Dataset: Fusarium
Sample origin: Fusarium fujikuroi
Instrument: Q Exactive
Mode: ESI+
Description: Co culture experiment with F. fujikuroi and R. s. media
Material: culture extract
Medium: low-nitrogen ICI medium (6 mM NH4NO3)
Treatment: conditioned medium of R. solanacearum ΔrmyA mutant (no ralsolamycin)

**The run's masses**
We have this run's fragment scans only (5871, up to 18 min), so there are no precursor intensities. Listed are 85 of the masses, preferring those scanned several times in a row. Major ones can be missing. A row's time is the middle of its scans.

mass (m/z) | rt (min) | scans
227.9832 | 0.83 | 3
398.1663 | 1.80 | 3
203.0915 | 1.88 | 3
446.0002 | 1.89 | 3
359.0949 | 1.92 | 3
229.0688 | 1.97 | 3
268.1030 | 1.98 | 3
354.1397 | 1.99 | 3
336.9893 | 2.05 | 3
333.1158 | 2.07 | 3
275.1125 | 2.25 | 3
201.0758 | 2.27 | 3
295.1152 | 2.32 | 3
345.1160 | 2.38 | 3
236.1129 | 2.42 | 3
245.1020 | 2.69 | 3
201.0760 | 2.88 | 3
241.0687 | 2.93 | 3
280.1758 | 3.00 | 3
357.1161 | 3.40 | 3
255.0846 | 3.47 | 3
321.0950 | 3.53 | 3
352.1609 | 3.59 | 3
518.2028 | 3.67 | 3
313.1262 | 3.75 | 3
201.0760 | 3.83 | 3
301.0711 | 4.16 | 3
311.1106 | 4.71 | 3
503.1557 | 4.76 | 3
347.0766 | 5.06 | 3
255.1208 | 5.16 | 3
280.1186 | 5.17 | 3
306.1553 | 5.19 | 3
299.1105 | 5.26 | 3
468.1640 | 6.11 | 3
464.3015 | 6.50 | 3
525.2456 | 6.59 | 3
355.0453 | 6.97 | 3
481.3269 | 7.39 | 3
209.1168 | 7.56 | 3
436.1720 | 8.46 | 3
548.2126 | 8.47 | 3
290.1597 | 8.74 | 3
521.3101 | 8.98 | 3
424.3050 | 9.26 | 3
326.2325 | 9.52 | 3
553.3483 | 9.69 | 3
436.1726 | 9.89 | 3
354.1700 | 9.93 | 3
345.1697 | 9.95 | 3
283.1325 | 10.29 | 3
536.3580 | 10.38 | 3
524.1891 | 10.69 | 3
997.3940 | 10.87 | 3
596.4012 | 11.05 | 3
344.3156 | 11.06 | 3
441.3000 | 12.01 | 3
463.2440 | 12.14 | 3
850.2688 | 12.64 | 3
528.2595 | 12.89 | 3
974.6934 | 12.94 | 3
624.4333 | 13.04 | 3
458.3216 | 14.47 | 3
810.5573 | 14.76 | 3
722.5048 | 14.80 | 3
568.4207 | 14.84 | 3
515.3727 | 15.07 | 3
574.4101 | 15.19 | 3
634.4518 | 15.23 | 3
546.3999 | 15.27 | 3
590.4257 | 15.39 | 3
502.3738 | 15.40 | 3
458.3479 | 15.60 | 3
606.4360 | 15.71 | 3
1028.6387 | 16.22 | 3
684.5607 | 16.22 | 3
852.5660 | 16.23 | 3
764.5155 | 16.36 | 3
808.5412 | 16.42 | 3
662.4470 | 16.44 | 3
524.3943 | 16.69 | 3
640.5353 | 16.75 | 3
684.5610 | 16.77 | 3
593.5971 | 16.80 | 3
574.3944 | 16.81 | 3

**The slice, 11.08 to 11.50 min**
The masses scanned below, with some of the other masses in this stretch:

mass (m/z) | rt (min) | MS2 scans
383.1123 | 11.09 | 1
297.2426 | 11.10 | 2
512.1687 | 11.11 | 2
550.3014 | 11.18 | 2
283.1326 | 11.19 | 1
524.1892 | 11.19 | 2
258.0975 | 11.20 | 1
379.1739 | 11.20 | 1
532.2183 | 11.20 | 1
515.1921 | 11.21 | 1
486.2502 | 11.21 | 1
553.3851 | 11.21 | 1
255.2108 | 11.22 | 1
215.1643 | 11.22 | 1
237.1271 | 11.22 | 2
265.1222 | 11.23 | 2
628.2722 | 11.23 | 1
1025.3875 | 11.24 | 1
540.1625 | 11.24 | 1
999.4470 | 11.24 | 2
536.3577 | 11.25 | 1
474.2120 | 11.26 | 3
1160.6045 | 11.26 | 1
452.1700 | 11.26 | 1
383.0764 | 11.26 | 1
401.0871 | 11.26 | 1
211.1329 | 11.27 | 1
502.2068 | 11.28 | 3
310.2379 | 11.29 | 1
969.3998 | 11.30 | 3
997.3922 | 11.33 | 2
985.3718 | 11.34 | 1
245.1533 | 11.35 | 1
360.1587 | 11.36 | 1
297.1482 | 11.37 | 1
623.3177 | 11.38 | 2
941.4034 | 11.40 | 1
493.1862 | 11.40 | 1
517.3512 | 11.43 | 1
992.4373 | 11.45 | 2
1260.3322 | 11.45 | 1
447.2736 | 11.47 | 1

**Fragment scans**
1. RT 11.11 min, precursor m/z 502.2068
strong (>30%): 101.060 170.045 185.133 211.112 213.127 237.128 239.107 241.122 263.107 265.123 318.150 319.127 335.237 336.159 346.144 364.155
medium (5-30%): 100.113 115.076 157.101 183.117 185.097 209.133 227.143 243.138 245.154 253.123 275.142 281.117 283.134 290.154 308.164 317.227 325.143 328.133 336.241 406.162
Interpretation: Likely formula C26H31NO9 ([M+H]+, ion C26H32NO9+). Confidence 0.95.
Fragment ions:
- 406.162 C21H26O8+•
- 364.155 C22H22NO4+
- 336.159 C21H22NO3+
- 328.133 C19H20O5+•
- 325.143 C20H21O4+
- 319.127 C13H21NO8+•
- 318.150 C21H20NO2+
- 317.227 C24H29+
- 308.164 C20H22NO2+
- 290.154 C20H20NO+
- 283.134 C18H19O3+
- 281.117 C18H17O3+
- 265.123 C18H17O2+
- 263.107 C18H15O2+
- 253.123 C17H17O2+
- 245.154 C16H21O2+
- 243.138 C16H19O2+
- 241.122 C16H17O2+
- 239.107 C16H15O2+
- 237.128 C17H17O+
- 213.127 C15H17O+
- 211.112 C15H15O+
- 209.133 C16H17+
- 185.133 C14H17+
- 185.097 C13H13O+
- 183.117 C14H15+
- 170.045 C7H8NO4+
- 157.101 C12H13+
- 115.076 C6H11O2+
- 101.060 C5H9O2+
- 100.113 C6H14N+

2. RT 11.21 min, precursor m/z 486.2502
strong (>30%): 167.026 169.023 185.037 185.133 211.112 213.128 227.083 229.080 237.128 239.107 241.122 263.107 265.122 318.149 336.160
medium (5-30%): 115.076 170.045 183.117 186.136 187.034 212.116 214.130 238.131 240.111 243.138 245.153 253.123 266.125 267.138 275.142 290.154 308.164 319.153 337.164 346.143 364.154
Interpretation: Low-mass fragments fit 115.076 C6H11O2+.

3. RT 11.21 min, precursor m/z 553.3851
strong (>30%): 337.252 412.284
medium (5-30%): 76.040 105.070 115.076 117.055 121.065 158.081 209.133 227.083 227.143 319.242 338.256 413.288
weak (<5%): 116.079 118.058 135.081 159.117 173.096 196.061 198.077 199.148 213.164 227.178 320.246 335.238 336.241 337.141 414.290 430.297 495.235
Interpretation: Likely formula C30H49NO7 ([M+NH4]+, ion C30H53N2O7+). Confidence 0.81. Class: Steroids and steroid derivatives.
Fragment ions:
- 412.284 C23H40O6+•
- 227.143 C16H19O+
- 227.083 C13H11N2O2+
- 209.133 C16H17+
- 158.081 C7H12NO3+
- 135.081 C9H11O+
- 121.065 C8H9O+
- 117.055 C5H9O3+
- 115.076 C6H11O2+
- 105.070 C8H9+
- 76.040 C2H6NO2+

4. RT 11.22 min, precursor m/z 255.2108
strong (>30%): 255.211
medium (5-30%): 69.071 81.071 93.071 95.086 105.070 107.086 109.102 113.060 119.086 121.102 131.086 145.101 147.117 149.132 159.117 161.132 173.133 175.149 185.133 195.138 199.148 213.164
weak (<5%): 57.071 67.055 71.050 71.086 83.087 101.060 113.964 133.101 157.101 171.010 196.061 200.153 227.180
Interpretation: Ion formula C19H27+; adduct and structure open. Confidence 1.00.
Fragment ions:
- 255.211 C19H27+ precursor
- 227.180 C17H23+ (loss of C2H4)
- 213.164 C16H21+ (loss of C3H6)
- 199.148 C15H19+ (loss of C4H8)
- 185.133 C14H17+ (loss of C5H10)
- 175.149 C13H19+ (loss of C6H8)
- 173.133 C13H17+ (loss of C6H10)
- 161.132 C12H17+ (loss of C7H10)
- 159.117 C12H15+ (loss of C7H12)
- 157.101 C12H13+ (loss of C7H14)
- 149.132 C11H17+
- 147.117 C11H15+
- 145.101 C11H13+
- 133.101 C10H13+
- 131.086 C10H11+
- 121.102 C9H13+
- 119.086 C9H11+
- 109.102 C8H13+
- 107.086 C8H11+
- 105.070 C8H9+
- 95.086 C7H11+
- 93.071 C7H9+
- 83.087 C6H11+
- 81.071 C6H9+
- 71.086 C5H11+
- 69.071 C5H9+
- 67.055 C5H7+
- 57.071 C4H9+

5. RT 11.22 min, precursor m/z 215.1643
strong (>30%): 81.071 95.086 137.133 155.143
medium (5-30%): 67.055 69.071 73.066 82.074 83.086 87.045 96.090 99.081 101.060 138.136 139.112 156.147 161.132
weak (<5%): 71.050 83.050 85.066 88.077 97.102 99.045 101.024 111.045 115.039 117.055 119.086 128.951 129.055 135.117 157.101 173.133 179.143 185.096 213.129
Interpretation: Likely formula C12H22O3 ([M+H]+, ion C12H23O3+). Confidence 0.93.
Fragment ions:
- 179.143 C12H19O+ (loss of 2 H2O)
- 161.132 C12H17+ (loss of 3 H2O)
- 155.143 C10H19O+ (loss of C2H4O2)
- 139.112 C9H15O+ (loss of C3H8O2)
- 137.133 C10H17+ (loss of C2H6O3)
- 129.055 C6H9O3+ (loss of C6H14)
- 101.060 C5H9O2+
- 101.024 C4H5O3+
- 99.081 C6H11O+
- 95.086 C7H11+
- 87.045 C4H7O2+
- 83.086 C6H11+
- 81.071 C6H9+
- 73.066 C4H9O+
- 69.071 C5H9+
- 67.055 C5H7+

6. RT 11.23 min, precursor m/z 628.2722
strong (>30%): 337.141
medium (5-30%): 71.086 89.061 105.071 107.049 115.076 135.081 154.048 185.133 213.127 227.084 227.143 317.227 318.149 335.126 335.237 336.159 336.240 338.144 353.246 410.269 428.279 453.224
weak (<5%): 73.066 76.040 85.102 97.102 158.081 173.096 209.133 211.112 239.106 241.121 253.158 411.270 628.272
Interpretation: Low-mass fragments fit 135.081 C9H11O+, 115.076 C6H11O2+, 107.049 C7H7O+, 105.071 C8H9+, 89.061 C4H9O2+, 71.086 C5H11+. Candidate ion formulas, none certain: C26H47NO14P+ 0.21.

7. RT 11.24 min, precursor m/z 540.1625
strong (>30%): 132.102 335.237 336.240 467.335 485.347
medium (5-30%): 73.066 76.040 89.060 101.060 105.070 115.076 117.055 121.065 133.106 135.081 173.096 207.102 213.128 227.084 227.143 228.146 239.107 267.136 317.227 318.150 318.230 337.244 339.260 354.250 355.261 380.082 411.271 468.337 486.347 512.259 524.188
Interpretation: Ion formula probably C26H31KNO9+. This ion alone may not settle the call.

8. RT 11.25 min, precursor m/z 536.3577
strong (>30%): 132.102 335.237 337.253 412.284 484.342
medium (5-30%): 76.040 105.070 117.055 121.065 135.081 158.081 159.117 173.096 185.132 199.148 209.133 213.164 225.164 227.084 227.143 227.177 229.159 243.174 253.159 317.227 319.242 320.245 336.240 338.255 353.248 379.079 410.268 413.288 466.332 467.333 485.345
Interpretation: Appears at about the same time as scan 3, and the two masses fit one molecule, C30H49NO7, as [M+NH4]+ there and [M+H]+ here. That would make the ion C30H50NO7+.

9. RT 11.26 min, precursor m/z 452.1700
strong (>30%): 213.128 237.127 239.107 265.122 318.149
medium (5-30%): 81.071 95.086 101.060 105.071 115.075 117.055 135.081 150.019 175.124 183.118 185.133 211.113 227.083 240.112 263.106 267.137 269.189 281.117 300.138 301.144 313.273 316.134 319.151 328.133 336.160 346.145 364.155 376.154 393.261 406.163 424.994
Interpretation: Ion formula probably C25H26NO7+. Confidence 0.79.
Fragment ions:
- 376.154 C23H22NO4+ (loss of C2H4O3)
- 364.155 C22H22NO4+ (loss of C3H4O3)
- 346.145 C22H20NO3+
- 336.160 C21H22NO3+
- 328.133 C22H18NO2+
- 318.149 C21H20NO2+
- 316.134 C21H18NO2+
- 301.144 C18H21O4+
- 300.138 C21H18NO+
- 281.117 C18H17O3+
- 265.122 C18H17O2+
- 239.107 C16H15O2+
- 237.127 C17H17O+
- 213.128 C15H17O+
- 211.113 C15H15O+
- 185.133 C14H17+
- 183.118 C14H15+
- 150.019 C7H4NO3+
- 135.081 C9H11O+
- 117.055 C5H9O3+
- 115.075 C6H11O2+
- 105.071 C8H9+
- 101.060 C5H9O2+
- 95.086 C7H11+
- 81.071 C6H9+

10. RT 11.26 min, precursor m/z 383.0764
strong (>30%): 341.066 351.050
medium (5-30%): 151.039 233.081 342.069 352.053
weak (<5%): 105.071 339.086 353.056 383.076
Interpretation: Ion formula C20H15O8+; adduct and structure open. This ion alone may not settle the call. Confidence 0.97.
Fragment ions:
- 383.076 C20H15O8+ precursor
- 351.050 C19H11O7+ (loss of CH4O)
- 341.066 C18H13O7+ (loss of C2H2O)
- 339.086 C19H15O6+ (loss of CO2)
- 151.039 C8H7O3+

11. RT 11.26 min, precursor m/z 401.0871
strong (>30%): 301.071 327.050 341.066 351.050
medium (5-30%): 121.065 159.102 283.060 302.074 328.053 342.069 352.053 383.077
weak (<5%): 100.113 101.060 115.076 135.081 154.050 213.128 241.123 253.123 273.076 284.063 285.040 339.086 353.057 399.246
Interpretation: Ion formula C20H17O9+; adduct and structure open. Confidence 0.99.
Fragment ions:
- 383.077 C20H15O8+ (loss of H2O)
- 351.050 C19H11O7+
- 341.066 C18H13O7+ (loss of C2H4O2)
- 327.050 C17H11O7+ (loss of C3H6O2)
- 301.071 C16H13O6+
- 283.060 C16H11O5+
- 121.065 C8H9O+

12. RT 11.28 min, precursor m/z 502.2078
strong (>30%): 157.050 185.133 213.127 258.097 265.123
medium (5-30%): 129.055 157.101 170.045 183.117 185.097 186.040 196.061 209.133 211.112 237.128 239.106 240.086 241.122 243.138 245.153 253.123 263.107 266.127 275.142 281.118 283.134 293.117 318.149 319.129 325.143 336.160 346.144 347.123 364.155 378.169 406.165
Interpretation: Likely formula C26H31NO9 ([M+H]+, ion C26H32NO9+). Confidence 0.97.
Fragment ions:
- 406.165 C24H24NO5+
- 378.169 C20H26O7+•
- 364.155 C22H22NO4+
- 336.160 C21H22NO3+
- 319.129 C13H21NO8+•
- 318.149 C21H20NO2+
- 293.117 C19H17O3+
- 283.134 C18H19O3+
- 281.118 C18H17O3+
- 265.123 C18H17O2+
- 263.107 C18H15O2+
- 258.097 C11H16NO6+
- 253.123 C17H17O2+
- 245.153 C16H21O2+
- 243.138 C16H19O2+
- 241.122 C16H17O2+
- 239.106 C16H15O2+
- 237.128 C17H17O+
- 213.127 C15H17O+
- 211.112 C15H15O+
- 209.133 C16H17+
- 196.061 C9H10NO4+
- 186.040 C7H8NO5+
- 185.133 C14H17+
- 185.097 C13H13O+
- 183.117 C14H15+
- 170.045 C7H8NO4+
- 157.101 C12H13+
- 157.050 C7H9O4+
- 129.055 C6H9O3+

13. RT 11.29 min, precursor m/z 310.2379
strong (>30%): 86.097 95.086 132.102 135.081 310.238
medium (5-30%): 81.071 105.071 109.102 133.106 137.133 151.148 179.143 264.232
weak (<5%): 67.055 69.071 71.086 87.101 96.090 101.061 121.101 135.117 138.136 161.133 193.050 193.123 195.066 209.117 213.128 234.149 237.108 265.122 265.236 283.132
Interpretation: Likely formula C18H31NO3 ([M+H]+, ion C18H32NO3+). Confidence 0.95. Class: Carboxylic acids and derivatives.
Fragment ions:
- 310.238 C18H32NO3+ precursor
- 264.232 C17H30NO+ (loss of CH2O2)
- 193.123 C12H17O2+
- 179.143 C12H19O+
- 151.148 C11H19+
- 137.133 C10H17+
- 135.081 C9H11O+
- 132.102 C6H14NO2+
- 109.102 C8H13+
- 105.071 C8H9+
- 95.086 C7H11+
- 86.097 C5H12N+
- 81.071 C6H9+
- 69.071 C5H9+
- 67.055 C5H7+

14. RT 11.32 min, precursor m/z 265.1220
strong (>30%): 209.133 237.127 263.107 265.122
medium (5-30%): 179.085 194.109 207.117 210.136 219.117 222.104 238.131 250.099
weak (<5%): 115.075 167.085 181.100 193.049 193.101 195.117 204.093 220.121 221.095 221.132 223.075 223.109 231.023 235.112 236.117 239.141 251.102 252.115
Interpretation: Likely formula C18H16O2 ([M+H]+, ion C18H17O2+). Confidence 0.81.
Fragment ions:
- 265.122 C18H17O2+ precursor
- 250.099 C17H14O2+•
- 237.127 C17H17O+ (loss of CO)
- 222.104 C16H14O+•
- 219.117 C17H15+ (loss of CH2O2)
- 209.133 C16H17+ (loss of C2O2)
- 207.117 C16H15+ (loss of C2H2O2)
- 194.109 C15H14+•
- 179.085 C14H11+ (loss of C4H6O2)

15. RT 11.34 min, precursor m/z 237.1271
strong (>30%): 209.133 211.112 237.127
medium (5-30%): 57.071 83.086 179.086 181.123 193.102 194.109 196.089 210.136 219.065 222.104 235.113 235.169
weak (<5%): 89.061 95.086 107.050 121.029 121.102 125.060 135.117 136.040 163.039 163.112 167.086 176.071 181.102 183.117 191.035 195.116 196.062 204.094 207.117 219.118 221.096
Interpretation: Ion formula probably C17H17O+. Confidence 0.80.
Fragment ions:
- 237.127 C17H17O+ precursor
- 219.118 C17H15+ (loss of H2O)
- 211.112 C15H15O+ (loss of C2H2)
- 209.133 C16H17+ (loss of CO)
- 194.109 C15H14+•
- 193.102 C15H13+ (loss of C2H4O)
- 179.086 C14H11+ (loss of C3H6O)
- 121.102 C9H13+
- 83.086 C6H11+
- 57.071 C4H9+

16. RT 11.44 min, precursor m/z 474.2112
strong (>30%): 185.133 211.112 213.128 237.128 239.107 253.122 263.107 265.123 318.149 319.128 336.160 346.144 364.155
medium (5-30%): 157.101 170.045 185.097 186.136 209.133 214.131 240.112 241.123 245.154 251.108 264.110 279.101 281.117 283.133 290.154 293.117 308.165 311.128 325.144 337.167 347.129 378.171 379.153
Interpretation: Likely calcium adduct ion: CaC16H39N4O7Cl+. Confidence 0.51.

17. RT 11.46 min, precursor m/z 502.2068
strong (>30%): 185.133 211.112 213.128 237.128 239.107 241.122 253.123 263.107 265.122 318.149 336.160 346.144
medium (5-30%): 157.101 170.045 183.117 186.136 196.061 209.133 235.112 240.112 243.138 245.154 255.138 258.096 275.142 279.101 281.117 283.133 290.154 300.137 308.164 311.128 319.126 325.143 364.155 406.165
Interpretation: Likely formula C26H31NO9 ([M+H]+, ion C26H32NO9+). Confidence 0.95.
Fragment ions:
- 406.165 C24H24NO5+
- 364.155 C22H22NO4+
- 336.160 C21H22NO3+
- 319.126 C13H21NO8+•
- 318.149 C21H20NO2+
- 311.128 C19H19O4+
- 308.164 C17H24O5+•
- 300.137 C18H20O4+•
- 290.154 C17H22O4+•
- 283.133 C18H19O3+
- 279.101 C18H15O3+
- 265.122 C18H17O2+
- 263.107 C18H15O2+
- 255.138 C17H19O2+
- 253.123 C17H17O2+
- 245.154 C16H21O2+
- 243.138 C16H19O2+
- 241.122 C16H17O2+
- 239.107 C16H15O2+
- 237.128 C17H17O+
- 235.112 C17H15O+
- 213.128 C15H17O+
- 211.112 C15H15O+
- 209.133 C16H17+
- 196.061 C9H10NO4+
- 185.133 C14H17+
- 183.117 C14H15+
- 170.045 C7H8NO4+
- 157.101 C12H13+

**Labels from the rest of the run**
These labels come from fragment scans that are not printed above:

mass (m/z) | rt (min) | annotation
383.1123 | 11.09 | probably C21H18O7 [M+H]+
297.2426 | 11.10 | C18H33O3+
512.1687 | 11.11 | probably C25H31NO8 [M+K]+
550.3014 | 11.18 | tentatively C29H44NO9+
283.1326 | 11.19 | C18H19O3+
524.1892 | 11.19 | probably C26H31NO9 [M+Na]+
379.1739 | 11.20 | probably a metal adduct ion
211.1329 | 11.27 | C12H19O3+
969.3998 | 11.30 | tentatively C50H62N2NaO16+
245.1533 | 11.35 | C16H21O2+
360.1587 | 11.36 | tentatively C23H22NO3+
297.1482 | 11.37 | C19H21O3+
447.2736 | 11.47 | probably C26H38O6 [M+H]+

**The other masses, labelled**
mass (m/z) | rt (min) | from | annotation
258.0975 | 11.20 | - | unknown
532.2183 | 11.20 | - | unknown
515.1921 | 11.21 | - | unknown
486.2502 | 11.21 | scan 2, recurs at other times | unknown (perhaps background, or a peak's tail)
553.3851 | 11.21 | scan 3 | probably C30H49NO7 [M+NH4]+
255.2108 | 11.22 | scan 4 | C19H27+
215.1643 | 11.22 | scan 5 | probably C12H22O3 [M+H]+
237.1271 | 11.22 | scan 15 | tentatively C17H17O+
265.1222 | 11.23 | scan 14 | probably C18H16O2 [M+H]+
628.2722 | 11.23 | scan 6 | unknown
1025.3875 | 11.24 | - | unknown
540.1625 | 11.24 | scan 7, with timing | probably [M+K]+ of the molecule that gives 524.1892 (C26H31NO9)
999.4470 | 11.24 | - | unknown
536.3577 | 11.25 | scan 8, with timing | probably [M+H]+ of the molecule that gives 553.3851 (C30H49NO7)
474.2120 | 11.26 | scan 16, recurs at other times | probably a calcium adduct ion (perhaps background, or a peak's tail)
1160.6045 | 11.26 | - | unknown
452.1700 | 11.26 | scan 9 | tentatively C25H26NO7+
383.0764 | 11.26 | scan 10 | probably C20H15O8+
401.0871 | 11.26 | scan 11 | C20H17O9+
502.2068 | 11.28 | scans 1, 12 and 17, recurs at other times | probably C26H31NO9 [M+H]+ (perhaps background, or a peak's tail)
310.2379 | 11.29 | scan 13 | probably C18H31NO3 [M+H]+
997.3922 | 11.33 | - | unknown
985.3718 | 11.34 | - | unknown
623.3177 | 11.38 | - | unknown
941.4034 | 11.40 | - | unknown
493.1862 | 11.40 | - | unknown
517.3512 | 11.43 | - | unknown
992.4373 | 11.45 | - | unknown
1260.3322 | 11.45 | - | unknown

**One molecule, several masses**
- At 11.19 min, 2 masses probably come from one molecule, C26H31NO9: 524.1892 [M+Na]+ and 540.1625 [M+K]+.
- At 11.21 min, 2 masses probably come from one molecule, C30H49NO7: 553.3851 [M+NH4]+ and 536.3577 [M+H]+.